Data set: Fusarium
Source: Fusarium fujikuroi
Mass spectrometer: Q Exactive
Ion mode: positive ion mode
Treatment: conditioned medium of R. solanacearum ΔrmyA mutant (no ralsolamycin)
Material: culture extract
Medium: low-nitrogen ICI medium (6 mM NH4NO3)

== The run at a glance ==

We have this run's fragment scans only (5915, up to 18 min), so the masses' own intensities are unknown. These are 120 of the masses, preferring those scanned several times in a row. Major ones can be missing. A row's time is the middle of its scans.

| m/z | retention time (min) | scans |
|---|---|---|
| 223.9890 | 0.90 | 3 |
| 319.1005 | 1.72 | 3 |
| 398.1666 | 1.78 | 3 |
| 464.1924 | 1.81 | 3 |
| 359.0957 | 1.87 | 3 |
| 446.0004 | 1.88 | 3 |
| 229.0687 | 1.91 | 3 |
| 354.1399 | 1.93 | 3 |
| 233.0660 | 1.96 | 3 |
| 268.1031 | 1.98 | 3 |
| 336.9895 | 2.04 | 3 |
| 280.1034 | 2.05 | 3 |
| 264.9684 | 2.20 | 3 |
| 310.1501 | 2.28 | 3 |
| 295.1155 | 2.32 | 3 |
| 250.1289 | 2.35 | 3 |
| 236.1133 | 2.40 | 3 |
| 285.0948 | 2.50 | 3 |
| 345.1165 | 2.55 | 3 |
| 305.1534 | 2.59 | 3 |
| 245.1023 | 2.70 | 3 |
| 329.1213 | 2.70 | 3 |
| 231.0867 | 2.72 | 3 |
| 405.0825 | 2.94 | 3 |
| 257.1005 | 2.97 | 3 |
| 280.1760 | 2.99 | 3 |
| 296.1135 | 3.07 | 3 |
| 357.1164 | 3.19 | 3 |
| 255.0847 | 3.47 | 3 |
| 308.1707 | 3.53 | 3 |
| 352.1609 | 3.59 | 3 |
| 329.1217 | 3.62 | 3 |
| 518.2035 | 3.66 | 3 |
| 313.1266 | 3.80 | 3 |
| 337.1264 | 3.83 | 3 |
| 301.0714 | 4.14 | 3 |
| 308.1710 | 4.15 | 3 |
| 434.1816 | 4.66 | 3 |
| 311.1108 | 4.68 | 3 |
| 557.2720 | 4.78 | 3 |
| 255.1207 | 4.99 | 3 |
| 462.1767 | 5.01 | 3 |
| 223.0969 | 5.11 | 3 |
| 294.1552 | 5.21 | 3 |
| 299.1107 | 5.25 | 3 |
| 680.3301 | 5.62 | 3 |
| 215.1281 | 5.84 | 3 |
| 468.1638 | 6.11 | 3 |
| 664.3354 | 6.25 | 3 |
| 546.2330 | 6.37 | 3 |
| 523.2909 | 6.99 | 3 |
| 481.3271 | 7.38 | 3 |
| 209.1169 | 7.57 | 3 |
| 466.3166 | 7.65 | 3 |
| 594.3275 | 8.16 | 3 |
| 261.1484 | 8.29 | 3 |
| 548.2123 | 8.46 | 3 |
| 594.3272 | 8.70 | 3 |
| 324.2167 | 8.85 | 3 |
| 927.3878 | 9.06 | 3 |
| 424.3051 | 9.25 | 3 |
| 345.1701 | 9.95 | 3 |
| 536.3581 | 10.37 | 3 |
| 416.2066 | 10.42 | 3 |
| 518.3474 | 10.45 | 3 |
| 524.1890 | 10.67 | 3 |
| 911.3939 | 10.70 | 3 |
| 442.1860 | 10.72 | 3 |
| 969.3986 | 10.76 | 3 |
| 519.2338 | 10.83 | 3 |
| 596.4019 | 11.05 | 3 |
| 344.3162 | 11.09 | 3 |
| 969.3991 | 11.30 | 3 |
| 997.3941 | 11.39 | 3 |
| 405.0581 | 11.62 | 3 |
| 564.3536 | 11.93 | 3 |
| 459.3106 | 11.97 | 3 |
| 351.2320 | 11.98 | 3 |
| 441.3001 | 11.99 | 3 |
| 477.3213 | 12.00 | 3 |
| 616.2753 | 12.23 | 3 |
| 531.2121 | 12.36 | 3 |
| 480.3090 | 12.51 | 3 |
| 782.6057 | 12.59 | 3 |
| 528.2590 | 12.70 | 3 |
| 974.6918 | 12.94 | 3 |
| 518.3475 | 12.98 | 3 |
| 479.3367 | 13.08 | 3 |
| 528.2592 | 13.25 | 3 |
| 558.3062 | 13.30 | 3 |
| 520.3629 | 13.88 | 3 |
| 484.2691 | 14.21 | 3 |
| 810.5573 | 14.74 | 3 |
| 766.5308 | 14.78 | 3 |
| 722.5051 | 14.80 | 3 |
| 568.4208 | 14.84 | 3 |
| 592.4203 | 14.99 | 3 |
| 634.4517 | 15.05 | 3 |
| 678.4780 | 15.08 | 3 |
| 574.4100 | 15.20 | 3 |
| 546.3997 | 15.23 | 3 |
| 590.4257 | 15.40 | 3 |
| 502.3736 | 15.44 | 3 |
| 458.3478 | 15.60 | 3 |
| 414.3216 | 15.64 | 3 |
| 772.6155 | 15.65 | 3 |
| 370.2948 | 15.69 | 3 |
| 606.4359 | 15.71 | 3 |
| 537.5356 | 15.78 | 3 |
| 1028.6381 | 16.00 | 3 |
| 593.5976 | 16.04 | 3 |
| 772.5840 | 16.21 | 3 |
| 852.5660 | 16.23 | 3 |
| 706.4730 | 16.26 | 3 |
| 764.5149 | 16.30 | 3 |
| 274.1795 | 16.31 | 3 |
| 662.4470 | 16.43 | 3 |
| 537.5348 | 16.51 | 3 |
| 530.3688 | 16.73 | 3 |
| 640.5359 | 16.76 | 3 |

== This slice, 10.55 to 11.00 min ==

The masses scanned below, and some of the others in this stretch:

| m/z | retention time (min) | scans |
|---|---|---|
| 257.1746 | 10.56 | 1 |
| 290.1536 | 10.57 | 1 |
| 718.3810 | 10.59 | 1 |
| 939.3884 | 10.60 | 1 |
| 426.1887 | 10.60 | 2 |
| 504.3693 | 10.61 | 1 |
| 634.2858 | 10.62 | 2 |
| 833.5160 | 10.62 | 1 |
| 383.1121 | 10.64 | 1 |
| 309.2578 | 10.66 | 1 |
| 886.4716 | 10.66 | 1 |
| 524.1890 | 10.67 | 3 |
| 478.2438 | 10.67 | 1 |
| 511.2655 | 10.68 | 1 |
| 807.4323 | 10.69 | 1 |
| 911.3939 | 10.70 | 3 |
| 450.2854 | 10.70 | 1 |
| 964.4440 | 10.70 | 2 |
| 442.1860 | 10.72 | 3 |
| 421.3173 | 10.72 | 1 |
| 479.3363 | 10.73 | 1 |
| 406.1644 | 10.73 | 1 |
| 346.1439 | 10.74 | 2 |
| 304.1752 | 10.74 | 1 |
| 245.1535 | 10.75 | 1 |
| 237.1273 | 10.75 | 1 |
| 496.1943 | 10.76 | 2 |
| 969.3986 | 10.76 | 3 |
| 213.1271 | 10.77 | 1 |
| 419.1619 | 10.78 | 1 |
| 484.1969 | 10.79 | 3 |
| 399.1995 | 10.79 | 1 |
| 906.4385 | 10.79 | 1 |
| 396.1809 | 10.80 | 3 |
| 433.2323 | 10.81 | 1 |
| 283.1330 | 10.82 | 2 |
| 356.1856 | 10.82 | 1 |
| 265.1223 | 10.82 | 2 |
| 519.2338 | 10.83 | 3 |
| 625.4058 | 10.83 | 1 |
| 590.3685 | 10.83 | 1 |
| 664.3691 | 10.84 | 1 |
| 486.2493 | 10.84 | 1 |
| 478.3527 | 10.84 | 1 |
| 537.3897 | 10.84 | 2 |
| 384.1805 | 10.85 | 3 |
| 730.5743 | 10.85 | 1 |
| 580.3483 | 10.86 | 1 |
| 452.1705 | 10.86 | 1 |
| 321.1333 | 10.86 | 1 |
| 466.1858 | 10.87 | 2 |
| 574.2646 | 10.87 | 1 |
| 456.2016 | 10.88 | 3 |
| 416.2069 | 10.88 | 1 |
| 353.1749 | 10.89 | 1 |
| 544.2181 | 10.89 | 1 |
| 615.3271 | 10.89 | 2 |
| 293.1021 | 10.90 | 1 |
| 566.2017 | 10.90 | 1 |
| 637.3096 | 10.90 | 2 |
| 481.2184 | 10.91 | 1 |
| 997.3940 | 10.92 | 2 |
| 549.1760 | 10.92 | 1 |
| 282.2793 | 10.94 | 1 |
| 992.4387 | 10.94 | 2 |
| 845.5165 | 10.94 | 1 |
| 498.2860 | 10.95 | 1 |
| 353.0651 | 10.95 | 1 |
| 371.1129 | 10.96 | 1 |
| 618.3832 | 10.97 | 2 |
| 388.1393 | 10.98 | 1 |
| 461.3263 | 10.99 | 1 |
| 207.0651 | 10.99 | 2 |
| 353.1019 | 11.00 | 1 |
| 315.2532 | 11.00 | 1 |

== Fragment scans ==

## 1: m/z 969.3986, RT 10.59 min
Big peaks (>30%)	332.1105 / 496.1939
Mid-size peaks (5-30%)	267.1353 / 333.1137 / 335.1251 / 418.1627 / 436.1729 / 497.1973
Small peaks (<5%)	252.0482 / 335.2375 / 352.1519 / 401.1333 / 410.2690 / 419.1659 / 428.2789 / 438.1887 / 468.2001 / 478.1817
Peaks explained: 418.1627 C23H25NNaO5+, 332.1105 C15H19NNaO6+. Tentative composition C50H62N2NaO16+.

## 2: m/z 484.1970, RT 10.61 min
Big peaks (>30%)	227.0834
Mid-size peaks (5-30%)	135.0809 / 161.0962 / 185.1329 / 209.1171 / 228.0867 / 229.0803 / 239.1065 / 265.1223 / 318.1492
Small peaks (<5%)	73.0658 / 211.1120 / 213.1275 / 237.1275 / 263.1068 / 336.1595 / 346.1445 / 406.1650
C26H30NO8+; most likely C26H29NO8 as [M+H]+. No structure assigned.

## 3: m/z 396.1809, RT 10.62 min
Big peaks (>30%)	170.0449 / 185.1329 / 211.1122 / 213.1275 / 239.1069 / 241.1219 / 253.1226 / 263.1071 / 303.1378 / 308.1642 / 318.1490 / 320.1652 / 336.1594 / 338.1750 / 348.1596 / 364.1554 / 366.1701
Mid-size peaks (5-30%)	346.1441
The ion is C23H26NO5+.

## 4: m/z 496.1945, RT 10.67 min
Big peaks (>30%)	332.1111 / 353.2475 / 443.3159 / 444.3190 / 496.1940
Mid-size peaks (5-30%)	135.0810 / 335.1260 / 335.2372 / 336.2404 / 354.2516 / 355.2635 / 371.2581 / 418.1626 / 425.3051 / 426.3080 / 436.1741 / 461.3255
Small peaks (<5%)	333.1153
The ion is C25H31NNaO8+. A better scan would help confirm this. Some main peaks are unassigned, so the spectrum may be mixed.

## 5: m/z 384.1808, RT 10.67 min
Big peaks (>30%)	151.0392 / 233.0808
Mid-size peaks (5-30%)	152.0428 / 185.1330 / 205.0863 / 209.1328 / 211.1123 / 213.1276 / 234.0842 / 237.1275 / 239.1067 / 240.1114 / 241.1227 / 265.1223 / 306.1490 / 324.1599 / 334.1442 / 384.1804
Peaks explained: 265.1223 C18H17O2+, 233.0808 C13H13O4+, 151.0392 C8H7O3+. The ion is C22H26NO5+.

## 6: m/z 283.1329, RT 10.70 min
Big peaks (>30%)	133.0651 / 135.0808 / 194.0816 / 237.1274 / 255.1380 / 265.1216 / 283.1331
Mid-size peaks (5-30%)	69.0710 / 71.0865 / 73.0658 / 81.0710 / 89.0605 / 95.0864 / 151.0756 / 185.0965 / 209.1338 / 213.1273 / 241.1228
The ion is C18H19O3+.

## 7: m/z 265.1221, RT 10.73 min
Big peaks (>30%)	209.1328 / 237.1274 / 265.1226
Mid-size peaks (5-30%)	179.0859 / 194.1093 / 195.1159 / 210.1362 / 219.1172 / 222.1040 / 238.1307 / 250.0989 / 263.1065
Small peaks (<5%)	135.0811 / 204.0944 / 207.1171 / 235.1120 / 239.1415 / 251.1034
The ion is C18H17O2+.

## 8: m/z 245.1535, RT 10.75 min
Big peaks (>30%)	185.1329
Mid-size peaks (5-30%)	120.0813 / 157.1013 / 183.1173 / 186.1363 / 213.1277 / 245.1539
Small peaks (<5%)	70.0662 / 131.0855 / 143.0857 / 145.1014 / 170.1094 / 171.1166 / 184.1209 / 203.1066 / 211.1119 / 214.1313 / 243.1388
The ion is C16H21O2+.

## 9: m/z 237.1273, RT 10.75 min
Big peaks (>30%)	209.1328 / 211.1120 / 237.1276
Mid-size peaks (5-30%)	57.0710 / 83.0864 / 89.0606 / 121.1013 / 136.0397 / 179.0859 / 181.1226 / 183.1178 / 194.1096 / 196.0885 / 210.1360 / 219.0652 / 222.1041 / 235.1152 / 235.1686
Losses from the precursor: CO to 209.1328. Tentative composition C17H17O+. May be an in-source fragment.

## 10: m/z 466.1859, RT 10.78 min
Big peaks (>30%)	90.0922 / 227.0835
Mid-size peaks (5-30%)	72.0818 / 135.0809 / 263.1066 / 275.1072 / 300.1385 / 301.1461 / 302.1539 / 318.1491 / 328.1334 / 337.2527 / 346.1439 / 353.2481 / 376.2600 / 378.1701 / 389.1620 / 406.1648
Losses from the precursor: C8H13NO5 to 263.1066. Fragment formulas: 389.1620 C21H25O7+, 318.1491 C21H20NO2+, 300.1385 C21H18NO+, 263.1066 C18H15O2+, 135.0809 C9H11O+, 90.0922 C4H12NO+. Tentative composition C26H28NO7+.

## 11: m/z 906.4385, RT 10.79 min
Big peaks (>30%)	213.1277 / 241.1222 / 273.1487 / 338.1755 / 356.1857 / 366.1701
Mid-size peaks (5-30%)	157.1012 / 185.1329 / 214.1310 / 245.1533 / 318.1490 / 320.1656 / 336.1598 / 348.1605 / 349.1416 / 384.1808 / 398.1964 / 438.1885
By mass alone: 157.1012 C12H13+.

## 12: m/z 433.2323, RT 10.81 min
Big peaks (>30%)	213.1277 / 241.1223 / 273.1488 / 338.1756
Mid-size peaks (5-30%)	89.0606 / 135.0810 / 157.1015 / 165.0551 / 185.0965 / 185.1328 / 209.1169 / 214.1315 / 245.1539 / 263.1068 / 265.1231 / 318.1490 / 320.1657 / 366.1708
Assigned ions: 338.1756 C21H24NO3+, 273.1488 C17H21O3+, 241.1223 C16H17O2+, 213.1277 C15H17O+. C23H33N2O6+; most likely C23H29NO6 as [M+NH4]+. No structure assigned.

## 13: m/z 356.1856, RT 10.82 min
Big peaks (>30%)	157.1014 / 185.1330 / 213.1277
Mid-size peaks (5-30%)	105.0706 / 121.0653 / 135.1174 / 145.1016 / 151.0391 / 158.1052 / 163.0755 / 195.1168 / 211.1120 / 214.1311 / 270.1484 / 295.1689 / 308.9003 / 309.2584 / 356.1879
The ion is C21H26NO4+.

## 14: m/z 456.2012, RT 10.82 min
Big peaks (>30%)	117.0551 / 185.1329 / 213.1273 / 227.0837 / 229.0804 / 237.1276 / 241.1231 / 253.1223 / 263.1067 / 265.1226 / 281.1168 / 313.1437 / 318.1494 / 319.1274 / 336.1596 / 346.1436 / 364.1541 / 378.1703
Losses from the precursor: C8H13NO5 to 253.1223. C25H30NO7+; most likely C25H29NO7 as [M+H]+. No structure assigned.

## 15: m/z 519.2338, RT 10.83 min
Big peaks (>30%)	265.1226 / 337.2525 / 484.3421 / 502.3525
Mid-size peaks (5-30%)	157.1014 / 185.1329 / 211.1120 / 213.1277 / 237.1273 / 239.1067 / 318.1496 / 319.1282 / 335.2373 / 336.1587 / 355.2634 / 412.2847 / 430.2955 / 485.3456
Tentative composition C26H35N2O9+. Another ion of the same compound would help confirm this.

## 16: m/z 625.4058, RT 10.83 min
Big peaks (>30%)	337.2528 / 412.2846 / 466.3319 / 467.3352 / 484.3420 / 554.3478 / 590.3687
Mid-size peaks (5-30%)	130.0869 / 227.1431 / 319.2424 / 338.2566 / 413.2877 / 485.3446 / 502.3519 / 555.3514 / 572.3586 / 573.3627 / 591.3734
C33H57N2O9+; most likely C33H53NO9 as [M+NH4]+. No structure assigned.

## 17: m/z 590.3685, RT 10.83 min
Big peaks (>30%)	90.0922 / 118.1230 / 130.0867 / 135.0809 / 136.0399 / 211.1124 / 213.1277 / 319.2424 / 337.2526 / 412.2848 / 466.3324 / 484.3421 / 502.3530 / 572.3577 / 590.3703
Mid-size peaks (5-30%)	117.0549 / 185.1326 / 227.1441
Comes out with scan 16, and together they fit one molecule, C33H53NO9, as [M+NH4]+ there and [M+H-H2O]+ here. So this ion is probably C33H52NO8+.

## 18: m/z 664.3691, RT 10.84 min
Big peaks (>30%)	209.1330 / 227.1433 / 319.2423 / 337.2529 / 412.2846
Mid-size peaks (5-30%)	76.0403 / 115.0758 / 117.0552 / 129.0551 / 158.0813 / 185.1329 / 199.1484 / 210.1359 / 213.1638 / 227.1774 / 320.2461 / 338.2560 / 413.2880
By mass alone: 129.0551 C6H9O3+, 117.0552 C5H9O3+, 115.0758 C6H11O2+.

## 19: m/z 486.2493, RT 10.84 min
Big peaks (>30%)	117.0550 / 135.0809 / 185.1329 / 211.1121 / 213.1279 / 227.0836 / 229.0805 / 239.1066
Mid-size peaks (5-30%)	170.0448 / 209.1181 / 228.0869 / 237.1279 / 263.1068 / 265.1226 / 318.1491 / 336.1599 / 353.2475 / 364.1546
By mass alone: 135.0809 C9H11O+, 117.0550 C5H9O3+.

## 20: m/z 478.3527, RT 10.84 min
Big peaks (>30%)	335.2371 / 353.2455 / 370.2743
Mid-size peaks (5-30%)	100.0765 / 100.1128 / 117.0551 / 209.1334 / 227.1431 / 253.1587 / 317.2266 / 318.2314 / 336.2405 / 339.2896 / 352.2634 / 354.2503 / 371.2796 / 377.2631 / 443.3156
The ion is C28H48NO5+. Some main peaks are unassigned, so the spectrum may be mixed.

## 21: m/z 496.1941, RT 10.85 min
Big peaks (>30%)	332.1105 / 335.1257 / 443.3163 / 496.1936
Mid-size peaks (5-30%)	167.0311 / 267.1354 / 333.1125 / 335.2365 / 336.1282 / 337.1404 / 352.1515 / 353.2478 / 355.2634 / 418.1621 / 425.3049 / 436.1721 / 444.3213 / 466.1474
C25H31NNaO8+; most likely C25H31NO8 as [M+Na]+. No structure assigned.

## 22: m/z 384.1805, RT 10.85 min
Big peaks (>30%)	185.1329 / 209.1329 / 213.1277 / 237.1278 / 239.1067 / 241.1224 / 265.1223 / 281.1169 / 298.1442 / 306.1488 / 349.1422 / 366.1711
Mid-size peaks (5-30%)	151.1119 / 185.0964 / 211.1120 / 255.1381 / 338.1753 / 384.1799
The ion is C22H26NO5+.

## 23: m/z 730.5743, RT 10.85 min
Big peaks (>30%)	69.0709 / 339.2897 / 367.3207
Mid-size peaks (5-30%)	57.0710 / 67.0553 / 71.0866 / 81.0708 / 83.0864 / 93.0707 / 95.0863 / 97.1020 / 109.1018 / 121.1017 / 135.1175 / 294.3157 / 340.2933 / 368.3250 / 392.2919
Assigned product ions: 367.3207 C23H43O3+, 339.2897 C21H39O3+, 69.0709 C5H9+. The ion is C41H81NO7P+. Class: Glycerophospholipids.

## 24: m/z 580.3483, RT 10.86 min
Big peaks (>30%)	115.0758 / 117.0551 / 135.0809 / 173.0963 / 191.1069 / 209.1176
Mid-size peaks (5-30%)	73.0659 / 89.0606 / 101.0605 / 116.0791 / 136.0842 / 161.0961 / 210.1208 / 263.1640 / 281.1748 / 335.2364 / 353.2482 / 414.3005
Assigned product ions: 135.0809 C9H11O+, 115.0758 C6H11O2+. C31H50NO9+; most likely C31H46O9 as [M+NH4]+. No structure assigned. Class: Benzene and substituted derivatives.

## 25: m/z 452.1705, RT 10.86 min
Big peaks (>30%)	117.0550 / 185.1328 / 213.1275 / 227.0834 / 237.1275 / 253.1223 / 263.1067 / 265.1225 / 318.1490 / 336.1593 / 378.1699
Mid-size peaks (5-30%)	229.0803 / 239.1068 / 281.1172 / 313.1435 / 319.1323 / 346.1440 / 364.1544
By mass alone: 117.0550 C5H9O3+.

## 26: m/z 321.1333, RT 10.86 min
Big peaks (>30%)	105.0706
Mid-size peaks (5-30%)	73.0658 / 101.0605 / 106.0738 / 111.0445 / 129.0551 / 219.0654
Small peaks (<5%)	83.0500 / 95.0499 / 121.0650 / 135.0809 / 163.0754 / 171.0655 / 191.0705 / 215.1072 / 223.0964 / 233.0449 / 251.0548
C17H21O6+; most likely C17H20O6 as [M+H]+. No structure assigned.

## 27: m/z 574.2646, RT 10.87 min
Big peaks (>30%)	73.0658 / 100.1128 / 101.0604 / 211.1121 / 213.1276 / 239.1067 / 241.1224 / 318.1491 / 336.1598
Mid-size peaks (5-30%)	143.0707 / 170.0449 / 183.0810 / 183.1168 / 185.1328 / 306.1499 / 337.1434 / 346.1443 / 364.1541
C30H40NO10+; most likely C30H39NO10 as [M+H]+. No structure assigned.

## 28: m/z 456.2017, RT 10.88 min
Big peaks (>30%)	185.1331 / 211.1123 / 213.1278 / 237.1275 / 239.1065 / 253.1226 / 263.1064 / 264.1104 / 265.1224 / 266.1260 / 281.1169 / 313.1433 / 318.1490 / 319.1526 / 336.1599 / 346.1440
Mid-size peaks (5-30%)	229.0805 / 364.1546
Losses from the precursor: C8H13NO5 to 253.1226. C25H30NO7+; most likely C25H29NO7 as [M+H]+. No structure assigned.

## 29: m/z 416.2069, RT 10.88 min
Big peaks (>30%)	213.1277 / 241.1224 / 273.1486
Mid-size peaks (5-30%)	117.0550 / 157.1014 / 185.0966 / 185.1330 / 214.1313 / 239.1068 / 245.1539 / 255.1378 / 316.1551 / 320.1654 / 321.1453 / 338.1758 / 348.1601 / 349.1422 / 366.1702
Comes out with scan 12, and the two masses fit one molecule, C23H29NO6, as [M+NH4]+ there and [M+H]+ here. Losses from the precursor: C8H13NO5 to 213.1277. [M+H]+ of C23H29NO6; a weak lead is CC=C(C=C(C)C=C(C)C=CC=C(C)C(=O)C1C(=O)NC2(O)CCOC12)C(=O)OC or something close to it.
Chance of each structure for C23H29NO6 [M+H]+:
CC=C(C=C(C)C=C(C)C=CC=C(C)C(=O)C1C(=O)NC2(O)CCOC12)C(=O)OC 0.26
other 0.74

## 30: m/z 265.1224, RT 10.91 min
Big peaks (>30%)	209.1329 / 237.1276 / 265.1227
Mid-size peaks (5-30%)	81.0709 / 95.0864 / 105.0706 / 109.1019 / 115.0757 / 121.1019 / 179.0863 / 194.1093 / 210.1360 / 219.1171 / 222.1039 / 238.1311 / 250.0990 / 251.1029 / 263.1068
The ion is C18H17O2+.

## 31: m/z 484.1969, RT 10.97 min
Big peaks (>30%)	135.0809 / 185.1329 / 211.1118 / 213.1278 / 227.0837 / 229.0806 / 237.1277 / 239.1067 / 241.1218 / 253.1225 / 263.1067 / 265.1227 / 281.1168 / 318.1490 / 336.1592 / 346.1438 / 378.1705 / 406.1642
C26H30NO8+; most likely C26H29NO8 as [M+H]+. No structure assigned.

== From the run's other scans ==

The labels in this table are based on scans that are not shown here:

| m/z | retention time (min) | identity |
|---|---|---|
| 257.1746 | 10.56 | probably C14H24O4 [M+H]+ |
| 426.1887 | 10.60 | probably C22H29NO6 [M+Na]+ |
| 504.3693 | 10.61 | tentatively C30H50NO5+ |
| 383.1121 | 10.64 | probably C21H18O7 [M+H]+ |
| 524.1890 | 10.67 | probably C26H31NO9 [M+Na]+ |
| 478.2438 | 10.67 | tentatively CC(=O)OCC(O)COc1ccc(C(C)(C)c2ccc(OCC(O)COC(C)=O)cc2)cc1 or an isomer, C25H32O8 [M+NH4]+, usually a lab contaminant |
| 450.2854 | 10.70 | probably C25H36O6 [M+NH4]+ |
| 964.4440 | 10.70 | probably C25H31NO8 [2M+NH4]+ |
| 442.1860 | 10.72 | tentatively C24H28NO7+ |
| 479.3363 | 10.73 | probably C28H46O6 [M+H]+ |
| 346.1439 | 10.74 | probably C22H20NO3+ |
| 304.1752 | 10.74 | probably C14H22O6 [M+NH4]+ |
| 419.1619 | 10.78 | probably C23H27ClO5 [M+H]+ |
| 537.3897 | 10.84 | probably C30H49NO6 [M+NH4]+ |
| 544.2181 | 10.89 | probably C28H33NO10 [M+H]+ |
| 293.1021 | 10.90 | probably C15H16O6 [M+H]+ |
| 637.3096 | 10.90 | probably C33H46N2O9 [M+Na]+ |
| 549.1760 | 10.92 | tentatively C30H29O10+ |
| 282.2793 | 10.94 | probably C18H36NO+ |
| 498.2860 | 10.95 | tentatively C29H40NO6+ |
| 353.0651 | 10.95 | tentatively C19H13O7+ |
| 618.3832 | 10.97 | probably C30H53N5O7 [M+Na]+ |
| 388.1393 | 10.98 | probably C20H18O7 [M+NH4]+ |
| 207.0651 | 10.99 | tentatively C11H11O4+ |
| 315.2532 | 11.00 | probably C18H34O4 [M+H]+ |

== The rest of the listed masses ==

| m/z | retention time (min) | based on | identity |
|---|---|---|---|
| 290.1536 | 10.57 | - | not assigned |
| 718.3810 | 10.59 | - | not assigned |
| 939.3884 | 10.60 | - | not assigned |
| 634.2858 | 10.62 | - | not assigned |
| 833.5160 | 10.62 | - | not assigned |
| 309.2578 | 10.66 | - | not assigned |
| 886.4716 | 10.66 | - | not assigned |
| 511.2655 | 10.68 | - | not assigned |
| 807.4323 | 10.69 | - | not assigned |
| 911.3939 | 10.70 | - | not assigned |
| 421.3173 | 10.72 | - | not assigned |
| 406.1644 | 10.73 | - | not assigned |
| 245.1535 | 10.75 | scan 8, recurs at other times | C16H21O2+ (perhaps background, or a peak's tail) |
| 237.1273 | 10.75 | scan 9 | tentatively C17H17O+ |
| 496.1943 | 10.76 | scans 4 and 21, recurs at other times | probably C25H31NO8 [M+Na]+ (perhaps background, or a peak's tail) |
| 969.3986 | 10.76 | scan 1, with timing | probably [2M+Na]+ of the molecule that gives 964.4440 (C25H31NO8) |
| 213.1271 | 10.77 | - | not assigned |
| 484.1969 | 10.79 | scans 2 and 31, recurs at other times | probably C26H29NO8 [M+H]+ (perhaps background, or a peak's tail) |
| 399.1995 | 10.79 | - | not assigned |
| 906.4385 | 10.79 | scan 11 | not assigned |
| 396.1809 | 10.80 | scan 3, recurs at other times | C23H26NO5+ (perhaps background, or a peak's tail) |
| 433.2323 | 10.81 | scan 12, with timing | probably [M+NH4]+ of the molecule that gives 416.2069 (C23H29NO6) |
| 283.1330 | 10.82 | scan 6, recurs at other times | C18H19O3+ (perhaps background, or a peak's tail) |
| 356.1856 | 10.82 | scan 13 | C21H26NO4+ |
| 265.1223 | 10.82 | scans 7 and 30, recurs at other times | C18H17O2+ (perhaps background, or a peak's tail) |
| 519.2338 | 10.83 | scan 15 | tentatively C26H35N2O9+ |
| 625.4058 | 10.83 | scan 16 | probably C33H53NO9 [M+NH4]+ |
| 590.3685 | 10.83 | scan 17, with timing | probably [M+H-H2O]+ of the molecule that gives 625.4058 (C33H53NO9) |
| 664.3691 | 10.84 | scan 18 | not assigned |
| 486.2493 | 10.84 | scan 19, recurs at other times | not assigned (perhaps background, or a peak's tail) |
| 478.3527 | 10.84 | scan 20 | probably C28H48NO5+ (the spectrum may be mixed) |
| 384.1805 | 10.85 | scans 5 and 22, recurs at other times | C22H26NO5+ (perhaps background, or a peak's tail) |
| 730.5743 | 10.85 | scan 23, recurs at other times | C41H81NO7P+ (perhaps background, or a peak's tail) |
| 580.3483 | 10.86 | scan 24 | probably C31H46O9 [M+NH4]+ |
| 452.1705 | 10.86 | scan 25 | not assigned |
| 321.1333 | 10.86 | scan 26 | probably C17H20O6 [M+H]+ |
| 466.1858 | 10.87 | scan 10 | tentatively C26H28NO7+ |
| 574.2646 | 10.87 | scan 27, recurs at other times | probably C30H39NO10 [M+H]+ (perhaps background, or a peak's tail) |
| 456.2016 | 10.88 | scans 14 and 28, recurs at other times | probably C25H29NO7 [M+H]+ (perhaps background, or a peak's tail) |
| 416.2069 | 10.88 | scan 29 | tentatively CC=C(C=C(C)C=C(C)C=CC=C(C)C(=O)C1C(=O)NC2(O)CCOC12)C(=O)OC or an isomer, C23H29NO6 [M+H]+ |
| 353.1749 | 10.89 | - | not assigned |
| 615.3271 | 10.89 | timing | probably [M+H]+ of the molecule that gives 637.3096 (C33H46N2O9) |
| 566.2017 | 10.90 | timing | probably [M+Na]+ of the molecule that gives 544.2181 (C28H33NO10) |
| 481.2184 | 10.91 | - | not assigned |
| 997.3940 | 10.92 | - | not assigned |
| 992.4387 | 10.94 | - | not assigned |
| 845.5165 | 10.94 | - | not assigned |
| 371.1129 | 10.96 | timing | probably [M+H]+ of the molecule that gives 388.1393 (C20H18O7) |
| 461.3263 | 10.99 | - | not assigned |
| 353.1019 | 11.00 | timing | probably [M+H-H2O]+ of the molecule that gives 388.1393 (C20H18O7) |

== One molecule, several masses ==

- At 10.70 min, 2 masses probably come from one molecule, C25H31NO8: 964.4440 [2M+NH4]+ and 969.3986 [2M+Na]+.
- At 10.83 min, 2 masses probably come from one molecule, C33H53NO9: 625.4058 [M+NH4]+ and 590.3685 [M+H-H2O]+.
- At 10.88 min, 2 masses probably come from one molecule, tentatively CC=C(C=C(C)C=C(C)C=CC=C(C)C(=O)C1C(=O)NC2(O)CCOC12)C(=O)OC or an isomer (C23H29NO6): 416.2069 [M+H]+ and 433.2323 [M+NH4]+.
- At 10.89 min, 2 masses probably come from one molecule, C28H33NO10: 544.2181 [M+H]+ and 566.2017 [M+Na]+.
- At 10.90 min, 2 masses probably come from one molecule, C33H46N2O9: 637.3096 [M+Na]+ and 615.3271 [M+H]+.
- At 10.98 min, 3 masses probably come from one molecule, C20H18O7: 388.1393 [M+NH4]+, 371.1129 [M+H]+ and 353.1019 [M+H-H2O]+.